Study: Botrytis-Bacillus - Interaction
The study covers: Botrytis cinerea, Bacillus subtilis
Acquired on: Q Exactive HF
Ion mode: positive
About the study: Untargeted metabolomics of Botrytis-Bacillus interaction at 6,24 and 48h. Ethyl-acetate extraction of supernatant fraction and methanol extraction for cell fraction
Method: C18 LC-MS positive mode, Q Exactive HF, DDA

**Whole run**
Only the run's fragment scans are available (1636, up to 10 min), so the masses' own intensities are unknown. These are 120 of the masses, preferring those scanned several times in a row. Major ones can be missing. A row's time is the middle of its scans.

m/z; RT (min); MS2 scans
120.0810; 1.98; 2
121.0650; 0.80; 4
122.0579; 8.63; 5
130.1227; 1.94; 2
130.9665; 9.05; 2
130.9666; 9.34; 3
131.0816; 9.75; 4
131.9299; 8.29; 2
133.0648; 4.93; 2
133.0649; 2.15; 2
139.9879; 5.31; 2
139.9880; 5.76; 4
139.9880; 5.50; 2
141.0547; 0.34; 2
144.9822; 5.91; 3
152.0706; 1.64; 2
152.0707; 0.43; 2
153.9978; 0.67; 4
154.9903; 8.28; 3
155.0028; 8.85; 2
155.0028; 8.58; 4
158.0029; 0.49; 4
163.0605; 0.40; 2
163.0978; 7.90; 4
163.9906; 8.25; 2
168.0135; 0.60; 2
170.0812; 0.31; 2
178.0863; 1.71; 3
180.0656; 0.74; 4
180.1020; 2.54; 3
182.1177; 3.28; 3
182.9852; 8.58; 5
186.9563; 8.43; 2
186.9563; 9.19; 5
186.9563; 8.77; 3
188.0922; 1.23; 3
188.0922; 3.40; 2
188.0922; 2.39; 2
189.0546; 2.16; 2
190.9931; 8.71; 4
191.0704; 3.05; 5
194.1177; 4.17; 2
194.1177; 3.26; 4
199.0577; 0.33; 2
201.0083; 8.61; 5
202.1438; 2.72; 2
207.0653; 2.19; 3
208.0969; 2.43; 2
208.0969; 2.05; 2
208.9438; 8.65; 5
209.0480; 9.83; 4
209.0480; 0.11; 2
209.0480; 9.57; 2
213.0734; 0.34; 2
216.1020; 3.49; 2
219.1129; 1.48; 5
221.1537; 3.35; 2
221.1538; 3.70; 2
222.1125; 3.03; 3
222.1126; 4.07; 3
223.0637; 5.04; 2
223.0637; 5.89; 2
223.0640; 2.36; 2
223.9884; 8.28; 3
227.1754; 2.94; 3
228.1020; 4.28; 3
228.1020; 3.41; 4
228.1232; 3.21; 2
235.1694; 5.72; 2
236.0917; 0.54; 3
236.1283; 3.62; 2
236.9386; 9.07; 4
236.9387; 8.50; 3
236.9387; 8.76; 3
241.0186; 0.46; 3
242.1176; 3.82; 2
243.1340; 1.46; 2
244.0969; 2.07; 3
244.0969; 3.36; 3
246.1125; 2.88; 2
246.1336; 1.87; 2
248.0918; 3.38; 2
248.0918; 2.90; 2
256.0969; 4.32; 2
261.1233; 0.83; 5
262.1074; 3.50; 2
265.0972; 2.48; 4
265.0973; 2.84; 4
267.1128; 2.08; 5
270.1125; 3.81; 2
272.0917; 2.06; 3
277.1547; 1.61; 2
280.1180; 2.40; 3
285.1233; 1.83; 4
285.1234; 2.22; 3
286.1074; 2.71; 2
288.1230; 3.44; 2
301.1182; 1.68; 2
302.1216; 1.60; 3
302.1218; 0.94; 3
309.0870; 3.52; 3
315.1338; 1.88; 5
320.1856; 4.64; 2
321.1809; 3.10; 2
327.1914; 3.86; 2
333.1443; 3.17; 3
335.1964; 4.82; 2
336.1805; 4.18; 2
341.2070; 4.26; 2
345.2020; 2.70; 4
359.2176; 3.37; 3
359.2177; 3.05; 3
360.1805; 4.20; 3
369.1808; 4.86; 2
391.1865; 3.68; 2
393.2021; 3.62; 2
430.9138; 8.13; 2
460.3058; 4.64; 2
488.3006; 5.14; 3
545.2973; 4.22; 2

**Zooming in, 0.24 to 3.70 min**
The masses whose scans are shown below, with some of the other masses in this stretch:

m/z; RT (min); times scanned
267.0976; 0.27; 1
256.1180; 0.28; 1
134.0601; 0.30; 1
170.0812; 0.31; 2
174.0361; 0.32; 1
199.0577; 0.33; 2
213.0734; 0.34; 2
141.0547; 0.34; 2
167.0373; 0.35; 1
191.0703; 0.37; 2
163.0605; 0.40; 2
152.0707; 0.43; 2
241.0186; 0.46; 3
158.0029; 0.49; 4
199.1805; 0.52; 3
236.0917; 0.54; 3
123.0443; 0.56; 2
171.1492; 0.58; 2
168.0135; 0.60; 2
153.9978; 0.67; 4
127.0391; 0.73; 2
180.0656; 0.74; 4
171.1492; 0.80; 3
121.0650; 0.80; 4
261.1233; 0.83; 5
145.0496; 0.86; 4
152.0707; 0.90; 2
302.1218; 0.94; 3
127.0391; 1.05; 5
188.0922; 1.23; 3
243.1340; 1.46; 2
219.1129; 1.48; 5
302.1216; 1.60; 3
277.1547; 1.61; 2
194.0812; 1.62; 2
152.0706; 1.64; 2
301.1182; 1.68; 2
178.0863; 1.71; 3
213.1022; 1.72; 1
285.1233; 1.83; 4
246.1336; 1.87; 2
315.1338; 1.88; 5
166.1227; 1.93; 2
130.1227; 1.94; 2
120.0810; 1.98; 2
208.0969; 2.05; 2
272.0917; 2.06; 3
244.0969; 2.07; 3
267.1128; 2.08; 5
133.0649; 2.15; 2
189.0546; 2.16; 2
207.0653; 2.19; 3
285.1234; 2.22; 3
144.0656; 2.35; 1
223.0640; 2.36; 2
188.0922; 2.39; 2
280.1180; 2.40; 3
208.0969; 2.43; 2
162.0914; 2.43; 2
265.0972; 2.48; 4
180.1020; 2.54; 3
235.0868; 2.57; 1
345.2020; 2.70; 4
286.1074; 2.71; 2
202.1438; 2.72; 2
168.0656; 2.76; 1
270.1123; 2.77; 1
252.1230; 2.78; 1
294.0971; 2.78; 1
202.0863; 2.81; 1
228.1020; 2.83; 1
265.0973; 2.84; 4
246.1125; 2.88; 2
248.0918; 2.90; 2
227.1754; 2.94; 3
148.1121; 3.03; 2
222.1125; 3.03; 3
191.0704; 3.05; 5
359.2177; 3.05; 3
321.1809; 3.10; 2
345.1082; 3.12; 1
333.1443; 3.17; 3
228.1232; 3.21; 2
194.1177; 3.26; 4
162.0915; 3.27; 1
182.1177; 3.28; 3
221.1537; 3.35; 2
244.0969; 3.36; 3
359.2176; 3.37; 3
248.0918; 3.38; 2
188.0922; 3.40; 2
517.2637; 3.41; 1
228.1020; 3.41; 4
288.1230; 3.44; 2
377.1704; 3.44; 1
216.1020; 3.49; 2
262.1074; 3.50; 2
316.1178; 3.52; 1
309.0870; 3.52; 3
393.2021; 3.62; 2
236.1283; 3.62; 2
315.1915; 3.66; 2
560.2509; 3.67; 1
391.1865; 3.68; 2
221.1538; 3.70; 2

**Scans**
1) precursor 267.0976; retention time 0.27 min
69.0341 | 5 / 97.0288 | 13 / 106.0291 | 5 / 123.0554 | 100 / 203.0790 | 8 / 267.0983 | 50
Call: C12H15N2O5+; most likely C12H15N2O5 as [M]+. No structure assigned. Confidence 0.87.
Fragment ions: 267.0983: precursor; 123.0554: C6H7N2O+; 106.0291: C6H4NO+; 97.0288: C5H5O2+; 69.0341: C4H5O+

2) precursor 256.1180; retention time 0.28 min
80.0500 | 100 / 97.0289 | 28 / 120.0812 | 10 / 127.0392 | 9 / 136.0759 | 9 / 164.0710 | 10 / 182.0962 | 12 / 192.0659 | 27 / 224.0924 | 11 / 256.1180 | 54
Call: Composition C12H18NO5+; not identified further. Confidence 0.96.
Fragment ions: 256.1180: precursor; 224.0924: C11H14NO4+ loss of CH4O; 192.0659: C10H10NO3+; 164.0710: C9H10NO2+ loss of C3H8O3; 136.0759: C8H10NO+; 127.0392: C6H7O3+; 120.0812: C8H10N+; 97.0289: C5H5O2+; 80.0500: C5H6N+

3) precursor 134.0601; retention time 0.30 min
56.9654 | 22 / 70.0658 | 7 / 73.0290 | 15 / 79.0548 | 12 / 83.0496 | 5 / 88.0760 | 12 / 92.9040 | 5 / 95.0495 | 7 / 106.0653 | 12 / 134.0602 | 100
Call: Composition C8H8NO+; not identified further. Possibly formed in the source.

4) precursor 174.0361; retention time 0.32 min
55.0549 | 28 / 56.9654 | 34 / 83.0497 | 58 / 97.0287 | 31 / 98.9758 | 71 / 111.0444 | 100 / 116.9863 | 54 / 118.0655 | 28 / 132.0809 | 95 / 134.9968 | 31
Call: Small ions: 111.0444 C6H7O2+, 97.0287 C5H5O2+. Formula: undetermined. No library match.

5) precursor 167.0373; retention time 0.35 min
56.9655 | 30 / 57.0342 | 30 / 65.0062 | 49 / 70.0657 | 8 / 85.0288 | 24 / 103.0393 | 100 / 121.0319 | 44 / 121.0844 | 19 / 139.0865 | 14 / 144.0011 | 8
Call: C5H11O4S+; most likely C5H10O4S as [M+H]+. No structure assigned. Confidence 0.94.
Fragment ions: 121.0319: C4H9O2S+ loss of CH2O2; 103.0393: C4H7O3+ loss of CH4OS; 85.0288: C4H5O2+; 65.0062: CH5OS+; 57.0342: C3H5O+
Possible structures for C5H10O4S [M+H]+ (probability): 33% 2-hydroxy-4-methylsulfinylbutanoic acid, CS(=O)CCC(O)C(=O)O; 67% none of these

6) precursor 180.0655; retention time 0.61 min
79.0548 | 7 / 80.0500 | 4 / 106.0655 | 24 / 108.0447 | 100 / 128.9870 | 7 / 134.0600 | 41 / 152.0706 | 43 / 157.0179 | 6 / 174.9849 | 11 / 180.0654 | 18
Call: Composition C9H10NO3+; not identified further. Confidence 1.00.
Fragment ions: 180.0654: precursor; 152.0706: C8H10NO2+ loss of CO; 134.0600: C8H8NO+ loss of CH2O2; 108.0447: C6H6NO+ loss of C3H4O2; 106.0655: C7H8N+ loss of C2H2O3; 80.0500: C5H6N+; 79.0548: C6H7+
Possible structures (probability): 4% alapyridaine, CC(C(=O)[O-])[n+]1cc(O)ccc1CO as [M+H-H2O]+; 4% 2-[2-formyl-5-(hydroxymethyl)pyrrol-1-yl]propanoic acid, CC(C(=O)O)n1c(C=O)ccc1CO as [M+H-H2O]+ (in silico); 3% CC1C(=O)OCc2ccc(C=O)n21 as [M+H]+; 89% none of these

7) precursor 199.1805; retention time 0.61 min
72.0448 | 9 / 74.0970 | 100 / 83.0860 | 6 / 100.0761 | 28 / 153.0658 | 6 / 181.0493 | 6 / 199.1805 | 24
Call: C11H23N2O+; most likely C11H22N2O as [M+H]+. No structure assigned. Confidence 0.95. Likely class: Organic carbonic acids and derivatives.
Fragment ions: 199.1805: precursor; 100.0761: C5H10NO+ loss of C6H13N; 83.0860: C6H11+; 74.0970: C4H12N+; 72.0448: C3H6NO+
Possible structures for C11H22N2O [M+H]+ (probability): 20% 3-cyclohexyl-1,1-diethylurea, CCN(CC)C(=O)NC1CCCCC1; 80% none of these

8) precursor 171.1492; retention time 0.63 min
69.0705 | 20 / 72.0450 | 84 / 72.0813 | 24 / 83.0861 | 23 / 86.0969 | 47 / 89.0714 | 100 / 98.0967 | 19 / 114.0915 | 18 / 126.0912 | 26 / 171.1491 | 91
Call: C9H19N2O+; most likely C9H18N2O as [M+H]+. No structure assigned. Confidence 0.92.
Fragment ions: 171.1491: precursor; 126.0912: C7H12NO+ loss of C2H7N; 114.0915: C6H12NO+ loss of C3H7N; 98.0967: C6H12N+ loss of C3H7NO; 89.0714: C3H9N2O+ loss of C6H10; 86.0969: C5H12N+ loss of C4H7NO; 83.0861: C6H11+ loss of C3H8N2O; 72.0813: C4H10N+ loss of C5H9NO; 72.0450: C3H6NO+ loss of C6H13N; 69.0705: C5H9+
Possible structures for C9H18N2O [M+H]+ (probability): 37% 3-Cyclohexyl-1,1-dimethylurea, CN(C)C(=O)NC1CCCCC1; 63% none of these

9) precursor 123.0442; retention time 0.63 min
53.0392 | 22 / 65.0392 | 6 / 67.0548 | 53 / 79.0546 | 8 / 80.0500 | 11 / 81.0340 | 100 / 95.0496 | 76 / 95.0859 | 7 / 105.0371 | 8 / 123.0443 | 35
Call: Composition C7H7O2+; not identified further. Confidence 1.00.
Fragment ions: 123.0443: precursor; 95.0496: C6H7O+ loss of CO; 81.0340: C5H5O+ loss of C2H2O; 79.0546: C6H7+ loss of CO2; 67.0548: C5H7+ loss of C2O2; 65.0392: C5H5+ loss of C2H2O2; 53.0392: C4H5+ loss of C3H2O2

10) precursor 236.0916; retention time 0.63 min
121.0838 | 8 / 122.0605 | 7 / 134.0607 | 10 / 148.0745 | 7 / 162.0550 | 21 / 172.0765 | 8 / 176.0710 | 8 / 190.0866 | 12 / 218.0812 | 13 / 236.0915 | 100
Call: C12H14NO4+; most likely C12H13NO4 as [M+H]+. No structure assigned. Confidence 0.82.
Fragment ions: 236.0915: precursor; 218.0812: C12H12NO3+ loss of H2O; 190.0866: C11H12NO2+ loss of CH2O2; 176.0710: C10H10NO2+ loss of C2H4O2; 172.0765: C11H10NO+ loss of CH2O2 + H2O; 162.0550: C9H8NO2+ loss of C3H6O2; 134.0607: C8H8NO+; 122.0605: C7H8NO+

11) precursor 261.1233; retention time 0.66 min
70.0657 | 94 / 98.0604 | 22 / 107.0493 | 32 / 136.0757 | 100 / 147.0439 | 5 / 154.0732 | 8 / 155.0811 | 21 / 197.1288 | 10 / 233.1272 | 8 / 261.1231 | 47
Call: Level 2: cyclo(tyrosyl-prolyl) | C14H16N2O3 | [M+H]+ | O=C1C(Cc2ccc(O)cc2)N=C(O)C2CCCN12. Belongs to Organic acids and derivatives / Carboxylic acids and derivatives.
Fragment ions: 261.1231: precursor; 155.0811: C7H11N2O2+ from *C1N=C(O)C2CCCN2C1=O; 147.0439: C9H7O2+; 136.0757: C8H10NO+ tyrosine immonium; 107.0493: C7H7O+ hydroxybenzyl; 98.0604: C5H8NO+; 70.0657: C4H8N+ pyrrolinium (proline/pyrrolidine immonium)

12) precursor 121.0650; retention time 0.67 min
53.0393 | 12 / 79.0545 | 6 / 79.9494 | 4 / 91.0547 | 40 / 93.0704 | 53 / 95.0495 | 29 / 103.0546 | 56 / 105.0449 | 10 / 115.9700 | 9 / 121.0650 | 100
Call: Composition C8H9O+; not identified further. Confidence 1.00.
Fragment ions: 121.0650: precursor; 103.0546: C8H7+ loss of H2O; 95.0495: C6H7O+ loss of C2H2; 93.0704: C7H9+ loss of CO; 91.0547: C7H7+ loss of CH2O; 79.0545: C6H7+ loss of C2H2O; 53.0393: C4H5+ loss of C4H4O

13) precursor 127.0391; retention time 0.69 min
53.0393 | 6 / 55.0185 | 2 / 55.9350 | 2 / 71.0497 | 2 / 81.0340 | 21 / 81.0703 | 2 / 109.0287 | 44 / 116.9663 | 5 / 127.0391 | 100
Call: Composition C6H7O3+; not identified further. Confidence 1.00.
Fragment ions: 127.0391: precursor; 109.0287: C6H5O2+ loss of H2O; 81.0340: C5H5O+ loss of CH2O2; 71.0497: C4H7O+ loss of C2O2; 55.0185: C3H3O+ loss of C3H4O2; 53.0393: C4H5+ loss of C2H2O3

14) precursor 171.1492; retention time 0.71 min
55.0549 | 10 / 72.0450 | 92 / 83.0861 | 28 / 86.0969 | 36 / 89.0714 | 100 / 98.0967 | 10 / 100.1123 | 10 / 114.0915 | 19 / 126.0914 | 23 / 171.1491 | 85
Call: C9H19N2O+; most likely C9H18N2O as [M+H]+. No structure assigned. Confidence 0.93.
Fragment ions: 171.1491: precursor; 126.0914: C7H12NO+ loss of C2H7N; 114.0915: C6H12NO+ loss of C3H7N; 100.1123: C6H14N+ loss of C3H5NO; 98.0967: C6H12N+ loss of C3H7NO; 89.0714: C3H9N2O+ loss of C6H10; 86.0969: C5H12N+ loss of C4H7NO; 83.0861: C6H11+ loss of C3H8N2O; 72.0450: C3H6NO+ loss of C6H13N; 55.0549: C4H7+
Possible structures for C9H18N2O [M+H]+ (probability): 37% 3-Cyclohexyl-1,1-dimethylurea, CN(C)C(=O)NC1CCCCC1; 63% none of these

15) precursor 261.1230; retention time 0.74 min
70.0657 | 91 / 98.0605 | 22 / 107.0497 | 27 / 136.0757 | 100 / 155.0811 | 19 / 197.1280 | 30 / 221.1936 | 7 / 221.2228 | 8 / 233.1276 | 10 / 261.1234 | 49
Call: Putatively cyclo(tyrosyl-prolyl) (C14H16N2O3, [M+H]+): O=C1C(Cc2ccc(O)cc2)N=C(O)C2CCCN12 Stereochemistry is not determined. Compound class: Organic acids and derivatives / Carboxylic acids and derivatives.
Fragment ions: 261.1234: precursor; 155.0811: C7H11N2O2+ from *C1N=C(O)C2CCCN2C1=O; 136.0757: C8H10NO+ tyrosine immonium; 107.0497: C7H7O+ hydroxybenzyl; 98.0605: C5H8NO+; 70.0657: C4H8N+ pyrrolinium (proline/pyrrolidine immonium)

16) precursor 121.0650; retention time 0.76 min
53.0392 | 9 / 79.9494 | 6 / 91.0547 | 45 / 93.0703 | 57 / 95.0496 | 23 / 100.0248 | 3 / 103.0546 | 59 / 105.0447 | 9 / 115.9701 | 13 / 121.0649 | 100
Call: Composition C8H9O+; not identified further. Confidence 1.00.
Fragment ions: 121.0649: precursor; 103.0546: C8H7+ loss of H2O; 95.0496: C6H7O+ loss of C2H2; 93.0703: C7H9+ loss of CO; 91.0547: C7H7+ loss of CH2O; 53.0392: C4H5+ loss of C4H4O

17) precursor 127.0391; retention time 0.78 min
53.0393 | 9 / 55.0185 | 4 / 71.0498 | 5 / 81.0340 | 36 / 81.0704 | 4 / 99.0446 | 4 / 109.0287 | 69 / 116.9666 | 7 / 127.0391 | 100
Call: Composition C6H7O3+; not identified further. Confidence 1.00.
Fragment ions: 127.0391: precursor; 109.0287: C6H5O2+ loss of H2O; 99.0446: C5H7O2+ loss of CO; 81.0340: C5H5O+ loss of CH2O2; 71.0498: C4H7O+ loss of C2O2; 55.0185: C3H3O+ loss of C3H4O2; 53.0393: C4H5+ loss of C2H2O3

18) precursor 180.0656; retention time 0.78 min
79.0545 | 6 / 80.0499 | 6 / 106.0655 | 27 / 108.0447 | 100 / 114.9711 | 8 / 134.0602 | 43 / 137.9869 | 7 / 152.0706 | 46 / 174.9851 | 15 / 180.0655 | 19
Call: Composition C9H10NO3+; not identified further. Confidence 1.00.
Fragment ions: 180.0655: precursor; 152.0706: C8H10NO2+ loss of CO; 134.0602: C8H8NO+ loss of CH2O2; 108.0447: C6H6NO+ loss of C3H4O2; 106.0655: C7H8N+ loss of C2H2O3; 80.0499: C5H6N+; 79.0545: C6H7+
Possible structures (probability): 17% 2-[2-formyl-5-(hydroxymethyl)pyrrol-1-yl]propanoic acid, CC(C(=O)O)n1c(C=O)ccc1CO as [M+H-H2O]+ (in silico); 4% CC1C(=O)OCc2ccc(C=O)n21 as [M+H]+; 79% none of these

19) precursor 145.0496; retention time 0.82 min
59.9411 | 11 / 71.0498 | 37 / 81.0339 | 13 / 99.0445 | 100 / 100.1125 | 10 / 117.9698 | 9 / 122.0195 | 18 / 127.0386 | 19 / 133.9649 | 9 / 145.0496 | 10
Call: Composition C6H9O4+; not identified further. Possibly formed in the source. Confidence 1.00.
Fragment ions: 145.0496: precursor; 127.0386: C6H7O3+ loss of H2O; 99.0445: C5H7O2+ loss of CH2O2; 81.0339: C5H5O+ loss of CH2O2 + H2O; 71.0498: C4H7O+ loss of C2H2O3

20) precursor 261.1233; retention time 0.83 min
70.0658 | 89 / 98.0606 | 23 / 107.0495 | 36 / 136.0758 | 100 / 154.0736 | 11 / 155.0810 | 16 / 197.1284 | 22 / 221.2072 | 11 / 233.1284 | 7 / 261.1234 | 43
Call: Neutral formula C14H16N2O3 ([M+H]+); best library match cyclo(tyrosyl-prolyl), SMILES O=C1C(Cc2ccc(O)cc2)N=C(O)C2CCCN12. No standard was run, so an isomer is possible. Class: Carboxylic acids and derivatives.
Fragment ions: 261.1234: precursor; 233.1284: C13H17N2O2+ loss of CO; 155.0810: C7H11N2O2+ from *C1N=C(O)C2CCCN2C1=O; 154.0736: C7H10N2O2+•; 136.0758: C8H10NO+ tyrosine immonium; 107.0495: C7H7O+ hydroxybenzyl; 98.0606: C5H8NO+; 70.0658: C4H8N+ pyrrolinium (proline/pyrrolidine immonium)

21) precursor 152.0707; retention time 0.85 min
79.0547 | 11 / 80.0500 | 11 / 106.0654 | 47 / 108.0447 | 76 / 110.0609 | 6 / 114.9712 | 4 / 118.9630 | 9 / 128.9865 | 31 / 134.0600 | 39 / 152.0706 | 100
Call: Composition C8H10NO2+; not identified further. Possibly formed in the source. Confidence 1.00.
Fragment ions: 152.0706: precursor; 134.0600: C8H8NO+ loss of H2O; 110.0609: C6H8NO+ loss of C2H2O; 108.0447: C6H6NO+ loss of C2H4O; 106.0654: C7H8N+ loss of CH2O2; 80.0500: C5H6N+ loss of C3H4O2; 79.0547: C6H7+ loss of C2H3NO2

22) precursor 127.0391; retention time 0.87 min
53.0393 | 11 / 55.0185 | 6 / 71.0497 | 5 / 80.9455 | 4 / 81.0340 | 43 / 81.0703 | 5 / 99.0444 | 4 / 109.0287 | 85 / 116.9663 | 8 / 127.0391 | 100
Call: Composition C6H7O3+; not identified further. Confidence 1.00.
Fragment ions: 127.0391: precursor; 109.0287: C6H5O2+ loss of H2O; 99.0444: C5H7O2+ loss of CO; 81.0340: C5H5O+ loss of CH2O2; 71.0497: C4H7O+ loss of C2O2; 55.0185: C3H3O+ loss of C3H4O2; 53.0393: C4H5+ loss of C2H2O3

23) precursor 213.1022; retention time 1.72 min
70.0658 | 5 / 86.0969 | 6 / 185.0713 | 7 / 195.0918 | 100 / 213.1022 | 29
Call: C13H13N2O+; most likely C13H12N2O as [M+H]+. No structure assigned. Confidence 0.99.
Fragment ions: 213.1022: precursor; 195.0918: C13H11N2+ loss of H2O; 185.0713: C11H9N2O+ loss of C2H4; 70.0658: C4H8N+
Possible structures for C13H12N2O [M+H]+ (probability): 17% Cordysinin C, CC(O)c1nccc2c1[nH]c1ccccc12; 5% 2-(9H-beta-Carbolin-1-yl)ethanol, OCCc1nccc2c1[nH]c1ccccc12; 3% 1-(9H-pyrido[3,4-b]indol-3-yl)ethanol, CC(O)c1cc2c(cn1)[nH]c1ccccc12; 75% none of these

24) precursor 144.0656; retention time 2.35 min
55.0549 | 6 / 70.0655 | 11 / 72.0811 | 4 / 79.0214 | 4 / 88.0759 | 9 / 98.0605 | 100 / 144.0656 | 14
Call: Composition C6H10NO3+; not identified further. Confidence 1.00. Likely class: Carboxylic acids and derivatives.
Fragment ions: 144.0656: precursor; 98.0605: C5H8NO+ loss of CH2O2; 88.0759: C4H10NO+ loss of C2O2; 72.0811: C4H10N+ loss of C2O3; 70.0655: C4H8N+ loss of C2H2O3; 55.0549: C4H7+ loss of C2H3NO3

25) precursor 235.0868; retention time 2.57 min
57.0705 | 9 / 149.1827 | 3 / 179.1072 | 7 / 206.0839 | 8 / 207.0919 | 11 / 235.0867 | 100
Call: Composition C15H11N2O+; not identified further. Confidence 1.00.
Fragment ions: 235.0867: precursor; 207.0919: C14H11N2+ loss of CO; 206.0839: C14H10N2+•

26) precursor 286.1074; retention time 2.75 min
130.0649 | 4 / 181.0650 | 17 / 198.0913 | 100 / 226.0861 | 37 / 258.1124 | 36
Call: C16H16NO4+; most likely C16H15NO4 as [M+H]+. No structure assigned. Confidence 0.82.
Fragment ions: 258.1124: C15H16NO3+ loss of CO; 226.0861: C14H12NO2+ loss of C2H4O2; 198.0913: C13H12NO+ loss of C3H4O3; 181.0650: C13H9O+; 130.0649: C9H8N+

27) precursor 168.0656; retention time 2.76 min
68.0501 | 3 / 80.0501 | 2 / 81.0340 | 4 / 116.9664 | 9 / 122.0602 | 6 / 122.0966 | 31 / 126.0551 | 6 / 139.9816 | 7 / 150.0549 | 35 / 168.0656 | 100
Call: C8H10NO3+; most likely C8H9NO3 as [M+H]+. No structure assigned. Confidence 0.98.
Fragment ions: 168.0656: precursor; 150.0549: C8H8NO2+ loss of H2O; 126.0551: C6H8NO2+ loss of C2H2O; 122.0602: C7H8NO+ loss of CH2O2; 81.0340: C5H5O+ loss of C3H5NO2; 80.0501: C5H6N+ loss of C3H4O3; 68.0501: C4H6N+

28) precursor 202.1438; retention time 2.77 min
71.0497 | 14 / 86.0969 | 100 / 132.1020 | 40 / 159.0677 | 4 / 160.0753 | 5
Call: C10H20NO3+; most likely C10H19NO3 as [M+H]+. No structure assigned. Confidence 1.00. Likely class: Carboxylic acids and derivatives.
Fragment ions: 132.1020: C6H14NO2+ loss of C4H6O; 86.0969: C5H12N+; 71.0497: C4H7O+

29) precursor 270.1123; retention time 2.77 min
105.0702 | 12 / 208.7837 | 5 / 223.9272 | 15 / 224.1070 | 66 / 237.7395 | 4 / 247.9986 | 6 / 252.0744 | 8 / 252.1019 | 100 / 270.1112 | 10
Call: C16H16NO3+; most likely C16H15NO3 as [M+H]+. No structure assigned. Confidence 0.96.
Fragment ions: 270.1112: precursor; 252.1019: C16H14NO2+ loss of H2O; 224.1070: C15H14NO+ loss of CH2O2; 105.0702: C8H9+

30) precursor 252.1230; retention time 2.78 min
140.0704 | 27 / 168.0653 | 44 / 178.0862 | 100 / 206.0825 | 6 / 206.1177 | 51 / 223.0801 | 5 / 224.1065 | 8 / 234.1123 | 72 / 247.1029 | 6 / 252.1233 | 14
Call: Composition C13H18NO4+; not identified further. Confidence 1.00.
Fragment ions: 252.1233: precursor; 234.1123: C13H16NO3+ loss of H2O; 206.1177: C12H16NO2+ loss of CH2O2; 206.0825: C11H12NO3+ loss of C2H6O; 178.0862: C10H12NO2+ loss of C3H6O2; 168.0653: C8H10NO3+ loss of C5H8O; 140.0704: C7H10NO2+

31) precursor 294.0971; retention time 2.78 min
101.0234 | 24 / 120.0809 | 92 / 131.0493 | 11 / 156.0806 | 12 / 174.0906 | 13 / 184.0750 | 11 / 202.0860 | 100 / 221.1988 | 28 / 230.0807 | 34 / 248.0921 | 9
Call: C14H16NO6+; most likely C14H15NO6 as [M+H]+. No structure assigned. Confidence 0.98. Likely class: Carboxylic acids and derivatives.
Fragment ions: 248.0921: C13H14NO4+ loss of CH2O2; 230.0807: C13H12NO3+ loss of CH2O2 + H2O; 202.0860: C12H12NO2+ loss of C2H4O4; 156.0806: C11H10N+; 131.0493: C9H7O+; 120.0809: C8H10N+; 101.0234: C4H5O3+
Possible structures for C14H15NO6 [M+H]+ (probability): 19% O=C(O)CCC(=O)C(=O)NC(Cc1ccccc1)C(=O)O (in silico); 3% O=C(CCC(=O)C(=O)O)NC(Cc1ccccc1)C(=O)O (in silico); 78% none of these

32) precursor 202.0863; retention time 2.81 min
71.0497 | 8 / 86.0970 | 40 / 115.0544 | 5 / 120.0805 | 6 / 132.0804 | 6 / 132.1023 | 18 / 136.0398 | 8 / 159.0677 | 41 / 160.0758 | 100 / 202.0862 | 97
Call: Composition C12H12NO2+; not identified further. Confidence 0.99.
Fragment ions: 202.0862: precursor; 160.0758: C10H10NO+ loss of C2H2O; 159.0677: C10H9NO+•; 136.0398: C7H6NO2+ loss of C5H6; 132.0804: C9H10N+ loss of C3H2O2; 120.0805: C8H10N+ loss of C4H2O2; 115.0544: C9H7+ loss of C3H5NO2; 71.0497: C4H7O+

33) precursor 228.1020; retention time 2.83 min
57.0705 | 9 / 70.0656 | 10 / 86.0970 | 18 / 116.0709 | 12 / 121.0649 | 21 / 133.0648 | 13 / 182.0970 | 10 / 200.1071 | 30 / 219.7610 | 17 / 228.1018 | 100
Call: Composition C14H14NO2+; not identified further. Confidence 0.99.
Fragment ions: 228.1018: precursor; 200.1071: C13H14NO+ loss of CO; 182.0970: C13H12N+ loss of CH2O2; 133.0648: C9H9O+ loss of C5H5NO; 121.0649: C8H9O+; 70.0656: C4H8N+; 57.0705: C4H9+

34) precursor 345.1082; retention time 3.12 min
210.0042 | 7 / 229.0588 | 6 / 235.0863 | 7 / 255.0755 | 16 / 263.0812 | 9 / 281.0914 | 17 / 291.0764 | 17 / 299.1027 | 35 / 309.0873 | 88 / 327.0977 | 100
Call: C17H17N2O6+; most likely C17H16N2O6 as [M+H]+. No structure assigned. Confidence 0.80.
Fragment ions: 327.0977: C17H15N2O5+ loss of H2O; 309.0873: C17H13N2O4+ loss of 2 H2O; 299.1027: C16H15N2O4+ loss of CH2O2; 291.0764: C17H11N2O3+ loss of 3 H2O; 263.0812: C16H11N2O2+; 235.0863: C15H11N2O+
Possible structures for C17H16N2O6 [M+H]+ (probability): 11% O=C(O)c1cc2c([nH]c3ccccc32)c(C(=O)CC(O)C(O)CO)n1 (in silico); 3% O=Cc1cc2c([nH]c3ccccc32)c(C(=O)C(O)C(O)C(O)CO)n1 (in silico); 86% none of these

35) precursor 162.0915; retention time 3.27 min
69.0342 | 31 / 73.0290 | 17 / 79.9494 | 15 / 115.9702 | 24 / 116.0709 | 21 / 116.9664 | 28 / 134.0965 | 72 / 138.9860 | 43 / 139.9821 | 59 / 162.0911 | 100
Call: Composition C10H12NO+; not identified further.

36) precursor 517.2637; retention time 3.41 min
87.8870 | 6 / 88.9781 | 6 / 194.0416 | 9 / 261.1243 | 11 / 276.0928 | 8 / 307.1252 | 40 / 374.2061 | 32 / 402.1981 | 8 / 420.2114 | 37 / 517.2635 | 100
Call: C24H38N4NaO7+; most likely C24H38N4O7 as [M+Na]+. No structure assigned. Confidence 0.92.
Fragment ions: 517.2635: precursor; 420.2114: C19H31N3NaO6+ loss of C5H7NO; 374.2061: C18H29N3NaO4+; 307.1252: C10H19N4O7+; 261.1243: C14H17N2O3+; 194.0416: C4H8N3O6+

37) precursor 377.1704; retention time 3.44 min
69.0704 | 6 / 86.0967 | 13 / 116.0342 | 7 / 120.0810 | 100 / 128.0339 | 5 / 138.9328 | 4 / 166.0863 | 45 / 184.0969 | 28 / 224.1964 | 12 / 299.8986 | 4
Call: C19H25N2O6+; most likely C19H24N2O6 as [M+H]+. No structure assigned. Confidence 0.98. Likely class: Carboxylic acids and derivatives.
Fragment ions: 184.0969: C9H14NO3+; 166.0863: C9H12NO2+; 128.0339: C5H6NO3+; 120.0810: C8H10N+; 116.0342: C4H6NO3+; 86.0967: C5H12N+; 69.0704: C5H9+
Possible structures for C19H24N2O6 [M+H]+ (probability): 10% CCC(C)C(NC(=O)C=CC(=O)O)C(=O)NC(Cc1ccccc1)C(=O)O (in silico); 90% none of these

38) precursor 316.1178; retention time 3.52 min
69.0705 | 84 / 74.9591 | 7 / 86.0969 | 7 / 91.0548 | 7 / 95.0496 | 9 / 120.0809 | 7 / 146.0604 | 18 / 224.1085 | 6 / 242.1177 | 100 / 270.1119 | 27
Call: C17H18NO5+; most likely C17H17NO5 as [M+H]+. No structure assigned. Confidence 0.82.
Fragment ions: 270.1119: C16H16NO3+ loss of CH2O2; 242.1177: C15H16NO2+ loss of C2H2O3; 146.0604: C9H8NO+; 120.0809: C8H10N+; 95.0496: C6H7O+; 91.0548: C7H7+; 86.0969: C5H12N+; 69.0705: C5H9+
Possible structures for C17H17NO5 [M+H]+ (probability): 34% O=C(O)C(Cc1ccccc1)N1C(=O)C2C3CCC(O3)C2C1=O; 6% CC1(C)C2CCC1(C(=O)Nc1ccc3c(c1)OCO3)C(=O)C2=O; 60% none of these

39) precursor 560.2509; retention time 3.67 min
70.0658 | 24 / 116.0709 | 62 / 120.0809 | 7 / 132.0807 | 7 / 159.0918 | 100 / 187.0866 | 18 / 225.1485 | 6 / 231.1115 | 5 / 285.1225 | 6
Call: Composition C30H34N5O6+; not identified further. Confidence 1.00. Likely class: Carboxylic acids and derivatives.
Fragment ions: 225.1485: C13H21O3+; 187.0866: C11H11N2O+; 159.0918: C10H11N2+; 132.0807: C9H10N+; 120.0809: C8H10N+; 116.0709: C5H10NO2+; 70.0658: C4H8N+

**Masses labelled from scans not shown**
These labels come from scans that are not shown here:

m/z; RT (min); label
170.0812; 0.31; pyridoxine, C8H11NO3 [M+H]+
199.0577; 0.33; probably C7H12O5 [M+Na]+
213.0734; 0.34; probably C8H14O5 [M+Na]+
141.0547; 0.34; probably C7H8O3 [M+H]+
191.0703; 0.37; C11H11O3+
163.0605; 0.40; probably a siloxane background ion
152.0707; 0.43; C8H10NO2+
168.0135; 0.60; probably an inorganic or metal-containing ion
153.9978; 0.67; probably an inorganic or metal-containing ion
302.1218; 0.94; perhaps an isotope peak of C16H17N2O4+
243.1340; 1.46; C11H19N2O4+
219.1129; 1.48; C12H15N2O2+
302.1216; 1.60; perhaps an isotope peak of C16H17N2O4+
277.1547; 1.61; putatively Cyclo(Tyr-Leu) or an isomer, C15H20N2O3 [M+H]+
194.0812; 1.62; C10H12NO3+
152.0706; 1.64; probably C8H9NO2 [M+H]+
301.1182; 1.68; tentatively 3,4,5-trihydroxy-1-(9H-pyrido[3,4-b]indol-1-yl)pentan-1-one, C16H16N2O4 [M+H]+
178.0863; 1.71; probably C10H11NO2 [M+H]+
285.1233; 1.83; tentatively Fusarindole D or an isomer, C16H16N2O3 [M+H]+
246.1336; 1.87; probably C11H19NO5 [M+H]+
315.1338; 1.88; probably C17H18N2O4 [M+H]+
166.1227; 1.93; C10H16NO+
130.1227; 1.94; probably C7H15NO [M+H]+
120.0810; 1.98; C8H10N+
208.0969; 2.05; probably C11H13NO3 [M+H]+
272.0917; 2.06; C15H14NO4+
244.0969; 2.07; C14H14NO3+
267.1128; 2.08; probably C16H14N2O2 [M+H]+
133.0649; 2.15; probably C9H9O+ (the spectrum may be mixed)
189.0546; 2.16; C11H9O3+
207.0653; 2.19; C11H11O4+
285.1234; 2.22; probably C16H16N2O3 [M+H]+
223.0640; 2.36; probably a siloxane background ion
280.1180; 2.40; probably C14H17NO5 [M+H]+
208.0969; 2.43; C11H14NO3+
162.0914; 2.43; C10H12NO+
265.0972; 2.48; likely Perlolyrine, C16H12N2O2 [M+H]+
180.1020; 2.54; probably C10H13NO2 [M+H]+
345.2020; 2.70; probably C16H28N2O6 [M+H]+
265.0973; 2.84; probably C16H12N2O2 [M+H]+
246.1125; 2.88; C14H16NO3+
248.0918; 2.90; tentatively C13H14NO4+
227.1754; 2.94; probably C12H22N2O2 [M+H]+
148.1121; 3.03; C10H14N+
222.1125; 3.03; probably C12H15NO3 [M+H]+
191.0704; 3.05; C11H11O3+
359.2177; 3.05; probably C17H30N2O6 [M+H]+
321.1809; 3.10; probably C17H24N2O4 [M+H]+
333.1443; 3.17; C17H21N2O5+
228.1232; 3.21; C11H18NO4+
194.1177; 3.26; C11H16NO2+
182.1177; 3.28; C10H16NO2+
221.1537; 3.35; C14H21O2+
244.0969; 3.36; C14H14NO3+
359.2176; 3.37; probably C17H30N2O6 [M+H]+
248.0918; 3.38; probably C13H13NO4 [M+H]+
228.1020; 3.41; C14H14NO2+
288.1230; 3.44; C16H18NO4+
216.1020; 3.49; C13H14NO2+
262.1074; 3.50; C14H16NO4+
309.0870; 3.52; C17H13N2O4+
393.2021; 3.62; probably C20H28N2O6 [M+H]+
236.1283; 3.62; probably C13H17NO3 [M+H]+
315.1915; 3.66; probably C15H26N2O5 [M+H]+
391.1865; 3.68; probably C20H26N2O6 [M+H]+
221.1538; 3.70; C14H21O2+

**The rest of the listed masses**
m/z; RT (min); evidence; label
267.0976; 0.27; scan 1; probably C12H15N2O5 [M]+
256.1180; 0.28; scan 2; C12H18NO5+
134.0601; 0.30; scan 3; probably C8H8NO+
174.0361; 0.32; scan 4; unassigned
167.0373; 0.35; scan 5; probably C5H10O4S [M+H]+
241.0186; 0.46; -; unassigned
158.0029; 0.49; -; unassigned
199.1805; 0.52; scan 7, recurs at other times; probably C11H22N2O [M+H]+ (perhaps background, or a peak's tail)
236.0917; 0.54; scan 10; probably C12H13NO4 [M+H]+
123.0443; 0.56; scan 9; C7H7O2+
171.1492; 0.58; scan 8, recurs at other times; probably C9H18N2O [M+H]+ (perhaps background, or a peak's tail)
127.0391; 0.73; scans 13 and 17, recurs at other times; C6H7O3+ (perhaps background, or a peak's tail)
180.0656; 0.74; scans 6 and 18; C9H10NO3+
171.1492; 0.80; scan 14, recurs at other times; probably C9H18N2O [M+H]+ (perhaps background, or a peak's tail)
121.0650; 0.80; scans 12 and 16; C8H9O+
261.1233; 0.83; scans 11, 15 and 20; putatively cyclo(tyrosyl-prolyl), C14H16N2O3 [M+H]+
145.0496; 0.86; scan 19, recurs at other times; C6H9O4+ (perhaps background, or a peak's tail)
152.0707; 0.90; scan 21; C8H10NO2+
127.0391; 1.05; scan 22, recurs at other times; C6H7O3+ (perhaps background, or a peak's tail)
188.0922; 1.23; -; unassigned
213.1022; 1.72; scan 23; probably C13H12N2O [M+H]+
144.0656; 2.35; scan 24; C6H10NO3+
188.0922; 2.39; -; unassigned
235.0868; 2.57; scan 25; C15H11N2O+
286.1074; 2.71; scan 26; probably C16H15NO4 [M+H]+
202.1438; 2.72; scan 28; probably C10H19NO3 [M+H]+
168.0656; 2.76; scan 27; probably C8H9NO3 [M+H]+
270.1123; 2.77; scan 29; probably C16H15NO3 [M+H]+
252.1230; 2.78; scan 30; C13H18NO4+
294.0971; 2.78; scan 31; probably C14H15NO6 [M+H]+
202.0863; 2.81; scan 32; C12H12NO2+
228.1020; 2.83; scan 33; C14H14NO2+
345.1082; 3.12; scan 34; probably C17H16N2O6 [M+H]+
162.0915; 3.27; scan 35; probably C10H12NO+
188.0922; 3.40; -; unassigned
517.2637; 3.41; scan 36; probably C24H38N4O7 [M+Na]+
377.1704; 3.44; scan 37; probably C19H24N2O6 [M+H]+
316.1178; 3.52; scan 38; probably C17H17NO5 [M+H]+
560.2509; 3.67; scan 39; C30H34N5O6+